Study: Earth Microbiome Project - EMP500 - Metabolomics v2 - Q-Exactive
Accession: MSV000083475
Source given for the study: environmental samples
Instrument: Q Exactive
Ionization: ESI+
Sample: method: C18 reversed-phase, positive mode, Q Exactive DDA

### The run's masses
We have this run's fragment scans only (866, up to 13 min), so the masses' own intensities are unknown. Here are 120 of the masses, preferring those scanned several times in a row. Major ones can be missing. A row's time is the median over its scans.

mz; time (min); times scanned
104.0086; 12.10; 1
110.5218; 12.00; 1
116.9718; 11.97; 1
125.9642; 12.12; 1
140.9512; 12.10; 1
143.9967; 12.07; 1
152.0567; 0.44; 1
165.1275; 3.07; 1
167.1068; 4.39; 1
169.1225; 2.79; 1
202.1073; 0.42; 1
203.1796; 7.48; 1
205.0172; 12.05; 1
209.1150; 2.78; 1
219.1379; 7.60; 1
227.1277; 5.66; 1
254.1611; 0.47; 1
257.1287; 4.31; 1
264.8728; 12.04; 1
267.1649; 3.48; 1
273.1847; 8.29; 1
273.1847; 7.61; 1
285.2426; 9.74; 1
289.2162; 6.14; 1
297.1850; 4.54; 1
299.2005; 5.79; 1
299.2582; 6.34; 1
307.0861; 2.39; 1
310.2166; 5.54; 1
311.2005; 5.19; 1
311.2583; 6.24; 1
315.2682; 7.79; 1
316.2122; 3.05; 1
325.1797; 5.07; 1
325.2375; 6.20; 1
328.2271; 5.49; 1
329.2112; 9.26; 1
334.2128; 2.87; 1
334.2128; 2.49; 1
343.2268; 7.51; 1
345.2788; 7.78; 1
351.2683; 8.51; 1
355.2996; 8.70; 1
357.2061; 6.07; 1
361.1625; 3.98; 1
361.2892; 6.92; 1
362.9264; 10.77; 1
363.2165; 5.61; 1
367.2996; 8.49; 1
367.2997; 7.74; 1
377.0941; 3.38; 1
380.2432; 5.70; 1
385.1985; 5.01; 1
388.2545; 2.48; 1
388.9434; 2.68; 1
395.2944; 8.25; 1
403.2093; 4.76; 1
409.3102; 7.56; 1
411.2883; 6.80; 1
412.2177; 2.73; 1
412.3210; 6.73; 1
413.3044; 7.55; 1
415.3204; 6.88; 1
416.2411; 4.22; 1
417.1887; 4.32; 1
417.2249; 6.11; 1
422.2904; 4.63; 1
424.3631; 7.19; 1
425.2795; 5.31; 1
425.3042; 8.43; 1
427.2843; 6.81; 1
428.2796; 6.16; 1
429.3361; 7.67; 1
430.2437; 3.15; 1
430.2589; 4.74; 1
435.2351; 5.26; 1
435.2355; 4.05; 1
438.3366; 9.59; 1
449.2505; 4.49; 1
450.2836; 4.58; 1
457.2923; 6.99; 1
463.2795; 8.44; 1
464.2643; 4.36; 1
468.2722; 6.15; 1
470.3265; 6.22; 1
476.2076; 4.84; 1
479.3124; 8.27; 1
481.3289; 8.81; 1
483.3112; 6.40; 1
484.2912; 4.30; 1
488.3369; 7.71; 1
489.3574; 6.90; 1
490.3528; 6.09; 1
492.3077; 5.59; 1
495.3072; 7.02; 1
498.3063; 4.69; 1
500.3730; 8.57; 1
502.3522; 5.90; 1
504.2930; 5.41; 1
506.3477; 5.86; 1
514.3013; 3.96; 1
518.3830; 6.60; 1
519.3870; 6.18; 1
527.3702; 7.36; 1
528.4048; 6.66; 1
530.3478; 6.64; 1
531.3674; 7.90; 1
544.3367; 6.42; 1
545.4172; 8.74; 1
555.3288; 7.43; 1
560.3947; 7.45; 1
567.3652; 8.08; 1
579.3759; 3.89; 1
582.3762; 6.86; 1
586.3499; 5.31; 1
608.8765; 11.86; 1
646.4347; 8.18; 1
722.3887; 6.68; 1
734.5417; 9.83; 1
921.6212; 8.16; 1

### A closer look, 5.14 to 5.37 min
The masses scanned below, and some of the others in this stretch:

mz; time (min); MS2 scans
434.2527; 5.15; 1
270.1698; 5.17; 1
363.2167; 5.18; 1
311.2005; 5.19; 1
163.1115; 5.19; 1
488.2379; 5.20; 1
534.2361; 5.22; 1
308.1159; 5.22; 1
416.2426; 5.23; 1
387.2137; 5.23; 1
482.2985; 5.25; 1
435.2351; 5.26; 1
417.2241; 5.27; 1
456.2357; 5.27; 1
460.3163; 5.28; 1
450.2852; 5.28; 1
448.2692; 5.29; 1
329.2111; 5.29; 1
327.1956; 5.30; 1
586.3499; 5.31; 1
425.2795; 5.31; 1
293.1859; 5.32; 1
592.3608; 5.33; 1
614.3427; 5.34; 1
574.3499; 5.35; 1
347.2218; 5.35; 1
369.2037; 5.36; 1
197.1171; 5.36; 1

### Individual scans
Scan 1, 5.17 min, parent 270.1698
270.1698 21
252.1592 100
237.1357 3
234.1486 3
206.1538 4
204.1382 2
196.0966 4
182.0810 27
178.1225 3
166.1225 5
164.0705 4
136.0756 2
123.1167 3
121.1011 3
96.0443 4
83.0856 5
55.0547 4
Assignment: Fragment formulas: 252.1592 C14H22NO3+, 182.0810 C9H12NO3+, 166.1225 C10H16NO+, 83.0856 C6H11+. C14H24NO4+; most likely C14H23NO4 as [M+H]+. No structure assigned.

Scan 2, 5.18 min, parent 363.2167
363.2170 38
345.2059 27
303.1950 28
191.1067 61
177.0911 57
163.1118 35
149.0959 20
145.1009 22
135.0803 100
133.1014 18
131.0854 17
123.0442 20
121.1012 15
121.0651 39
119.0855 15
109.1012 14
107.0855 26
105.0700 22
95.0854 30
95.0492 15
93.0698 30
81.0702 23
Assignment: Assigned product ions: 191.1067 C12H15O2+, 177.0911 C11H13O2+, 135.0803 C9H11O+, 121.0651 C8H9O+. C21H31O5+; most likely C21H30O5 as [M+H]+. No structure assigned.

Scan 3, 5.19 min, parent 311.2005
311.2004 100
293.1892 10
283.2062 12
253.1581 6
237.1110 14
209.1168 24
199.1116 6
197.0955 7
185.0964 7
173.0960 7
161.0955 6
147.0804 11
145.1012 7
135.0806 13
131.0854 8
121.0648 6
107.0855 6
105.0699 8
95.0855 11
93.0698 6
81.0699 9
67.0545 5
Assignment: Precursor loses H2O to 293.1892, CO to 283.2062. The ion is C21H27O2+.

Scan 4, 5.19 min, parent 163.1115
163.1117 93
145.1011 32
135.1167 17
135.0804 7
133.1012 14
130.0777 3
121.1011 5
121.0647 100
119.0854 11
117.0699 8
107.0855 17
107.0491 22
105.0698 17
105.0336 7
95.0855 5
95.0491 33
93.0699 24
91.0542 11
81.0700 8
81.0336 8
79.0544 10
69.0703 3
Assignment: The ion is C11H15O+.

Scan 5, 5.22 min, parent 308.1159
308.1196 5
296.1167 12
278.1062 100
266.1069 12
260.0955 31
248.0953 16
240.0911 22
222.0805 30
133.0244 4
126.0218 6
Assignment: Precursor loses CH2O to 278.1062, C2H4O2 to 248.0953. Tentative composition C12H22NO6S+. This ion alone may not settle the call.

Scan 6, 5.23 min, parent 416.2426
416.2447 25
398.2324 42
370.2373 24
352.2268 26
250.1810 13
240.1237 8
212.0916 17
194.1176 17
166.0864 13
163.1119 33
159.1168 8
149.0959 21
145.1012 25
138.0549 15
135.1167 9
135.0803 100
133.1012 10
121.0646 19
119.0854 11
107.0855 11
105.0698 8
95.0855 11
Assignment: Assigned ions: 398.2324 C24H32NO4+, 352.2268 C23H30NO2+, 163.1119 C11H15O+, 135.0803 C9H11O+. C24H34NO5+; most likely C24H33NO5 as [M+H]+. No structure assigned.

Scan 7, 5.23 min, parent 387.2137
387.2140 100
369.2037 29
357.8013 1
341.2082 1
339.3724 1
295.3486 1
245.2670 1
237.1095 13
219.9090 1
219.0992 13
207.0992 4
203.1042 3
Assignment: Precursor loses H2O to 369.2037. Candidate ion formulas, none certain: C21H32NaO5+, score 0.30. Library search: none.

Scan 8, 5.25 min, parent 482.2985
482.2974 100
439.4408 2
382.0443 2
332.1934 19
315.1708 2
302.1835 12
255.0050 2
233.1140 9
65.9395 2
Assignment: Candidate ion formulas, none certain: C26H41N3NaO4+, score 0.09. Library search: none.

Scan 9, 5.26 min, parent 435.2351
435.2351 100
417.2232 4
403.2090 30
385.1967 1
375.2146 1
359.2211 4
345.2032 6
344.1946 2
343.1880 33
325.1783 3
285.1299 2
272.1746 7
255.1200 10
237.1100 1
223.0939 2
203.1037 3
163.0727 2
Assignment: Precursor loses CH4O to 403.2090. Candidate ion formulas, none certain: C22H36NaO7+, score 0.70. The first would be C22H36O7 as [M+Na]+. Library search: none.

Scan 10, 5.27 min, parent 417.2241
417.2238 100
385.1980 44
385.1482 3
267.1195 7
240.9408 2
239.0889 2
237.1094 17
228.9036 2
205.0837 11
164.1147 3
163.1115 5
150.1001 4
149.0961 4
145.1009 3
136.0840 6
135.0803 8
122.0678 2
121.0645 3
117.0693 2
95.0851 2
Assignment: Precursor loses CH4O to 385.1980. Tentative composition C22H34NaO6+.

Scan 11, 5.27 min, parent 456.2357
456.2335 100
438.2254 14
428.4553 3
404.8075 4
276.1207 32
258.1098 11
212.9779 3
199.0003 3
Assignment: Precursor loses H2O to 438.2254. Assigned ions: 438.2254 C24H33NNaO5+, 276.1207 C13H19NNaO4+, 258.1098 C13H17NNaO3+. Tentative composition C24H35NNaO6+.

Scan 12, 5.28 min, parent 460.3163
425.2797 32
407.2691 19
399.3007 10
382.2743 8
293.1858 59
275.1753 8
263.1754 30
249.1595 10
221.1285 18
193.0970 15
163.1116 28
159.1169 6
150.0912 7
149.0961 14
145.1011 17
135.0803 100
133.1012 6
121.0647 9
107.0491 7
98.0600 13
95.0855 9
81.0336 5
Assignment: Precursor loses H2O + NH3 to 425.2797. Fragments: 293.1858 C16H25N2O3+, 135.0803 C9H11O+. Tentative composition C26H42N3O4+.

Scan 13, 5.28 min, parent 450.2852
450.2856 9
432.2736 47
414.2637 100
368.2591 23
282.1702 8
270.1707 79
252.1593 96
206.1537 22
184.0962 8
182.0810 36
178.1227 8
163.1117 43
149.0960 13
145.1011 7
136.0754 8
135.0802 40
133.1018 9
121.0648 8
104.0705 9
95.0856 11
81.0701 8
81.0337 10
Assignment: The ion is C25H40NO6+.

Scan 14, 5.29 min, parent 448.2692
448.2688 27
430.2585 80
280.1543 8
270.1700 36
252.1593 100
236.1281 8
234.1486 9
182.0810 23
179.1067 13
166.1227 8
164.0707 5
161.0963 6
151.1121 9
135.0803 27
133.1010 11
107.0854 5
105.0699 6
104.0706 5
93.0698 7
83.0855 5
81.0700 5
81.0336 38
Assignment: C25H38NO6+; most likely C25H37NO6 as [M+H]+. No structure assigned.

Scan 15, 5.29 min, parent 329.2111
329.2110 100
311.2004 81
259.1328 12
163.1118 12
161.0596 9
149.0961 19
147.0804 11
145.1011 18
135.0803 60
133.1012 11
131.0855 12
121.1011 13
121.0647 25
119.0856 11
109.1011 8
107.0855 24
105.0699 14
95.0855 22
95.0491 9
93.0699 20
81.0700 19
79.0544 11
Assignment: Assigned product ions: 311.2004 C21H27O2+, 135.0803 C9H11O+, 121.0647 C8H9O+. The ion is C21H29O3+.

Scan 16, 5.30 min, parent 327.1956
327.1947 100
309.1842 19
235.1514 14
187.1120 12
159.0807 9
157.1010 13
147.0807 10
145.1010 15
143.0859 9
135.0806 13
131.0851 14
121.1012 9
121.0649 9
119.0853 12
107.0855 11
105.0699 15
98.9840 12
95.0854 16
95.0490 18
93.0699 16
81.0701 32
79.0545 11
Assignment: The ion is C21H27O3+.

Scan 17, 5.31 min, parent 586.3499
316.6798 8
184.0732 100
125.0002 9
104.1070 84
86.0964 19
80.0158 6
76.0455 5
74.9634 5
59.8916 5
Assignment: Lipid PC 22:4 (C30H52NO8P, [M+H]+); chains and positions are not fixed.

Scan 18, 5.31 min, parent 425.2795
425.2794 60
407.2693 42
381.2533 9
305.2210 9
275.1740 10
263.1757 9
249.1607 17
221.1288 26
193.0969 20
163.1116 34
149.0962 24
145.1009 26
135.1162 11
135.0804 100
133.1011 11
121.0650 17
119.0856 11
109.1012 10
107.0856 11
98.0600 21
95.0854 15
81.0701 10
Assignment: Assigned ions: 407.2693 C26H35N2O2+, 221.1288 C12H17N2O2+, 163.1116 C11H15O+, 135.0804 C9H11O+. The ion is C26H37N2O3+.

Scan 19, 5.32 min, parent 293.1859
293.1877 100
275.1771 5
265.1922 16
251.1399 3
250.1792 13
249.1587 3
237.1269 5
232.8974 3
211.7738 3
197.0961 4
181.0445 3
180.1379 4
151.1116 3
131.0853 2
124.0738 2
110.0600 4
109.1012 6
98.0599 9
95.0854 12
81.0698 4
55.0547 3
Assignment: Precursor loses CO to 265.1922, C3H6 to 251.1399, HNCO to 250.1792. The ion is C16H25N2O3+.

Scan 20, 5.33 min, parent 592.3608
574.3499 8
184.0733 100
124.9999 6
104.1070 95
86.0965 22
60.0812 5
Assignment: Assigned product ions: 184.0733 C5H15NO4P+, 104.1070 C5H14NO+. Tentative composition C29H55NO9P+.

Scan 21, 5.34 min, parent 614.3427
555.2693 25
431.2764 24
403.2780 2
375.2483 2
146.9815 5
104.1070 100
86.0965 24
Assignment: Precursor loses C3H9N to 555.2693. Fragments with one fitting formula: 104.1070 C5H14NO+, 86.0965 C5H12N+. No formula scored well. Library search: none.

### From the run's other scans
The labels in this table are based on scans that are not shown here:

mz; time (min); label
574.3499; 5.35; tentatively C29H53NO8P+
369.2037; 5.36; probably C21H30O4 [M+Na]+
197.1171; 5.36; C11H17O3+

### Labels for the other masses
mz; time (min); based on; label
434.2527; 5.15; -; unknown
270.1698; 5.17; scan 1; probably C14H23NO4 [M+H]+
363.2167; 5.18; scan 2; probably C21H30O5 [M+H]+
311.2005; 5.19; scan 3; C21H27O2+
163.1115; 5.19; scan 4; C11H15O+
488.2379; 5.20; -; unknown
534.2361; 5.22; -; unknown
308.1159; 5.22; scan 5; tentatively C12H22NO6S+
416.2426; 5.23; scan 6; probably C24H33NO5 [M+H]+
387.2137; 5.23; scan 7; unknown
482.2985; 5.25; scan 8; unknown
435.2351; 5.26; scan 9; unknown
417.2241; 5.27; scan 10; tentatively C22H34NaO6+
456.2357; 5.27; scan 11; tentatively C24H35NNaO6+
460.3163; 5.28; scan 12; tentatively C26H42N3O4+
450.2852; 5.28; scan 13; C25H40NO6+
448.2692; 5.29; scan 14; probably C25H37NO6 [M+H]+
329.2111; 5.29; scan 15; C21H29O3+
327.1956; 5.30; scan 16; C21H27O3+
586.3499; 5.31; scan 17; PC 22:4, C30H52NO8P [M+H]+
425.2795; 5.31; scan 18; C26H37N2O3+
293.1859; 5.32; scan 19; C16H25N2O3+
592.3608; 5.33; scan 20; tentatively C29H55NO9P+
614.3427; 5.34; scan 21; unknown
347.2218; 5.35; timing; probably [M+H]+ of the molecule that gives 369.2037 (C21H30O4)

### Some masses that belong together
- At 5.36 min, 2 masses probably come from one molecule, C21H30O4: 369.2037 [M+Na]+ and 347.2218 [M+H]+.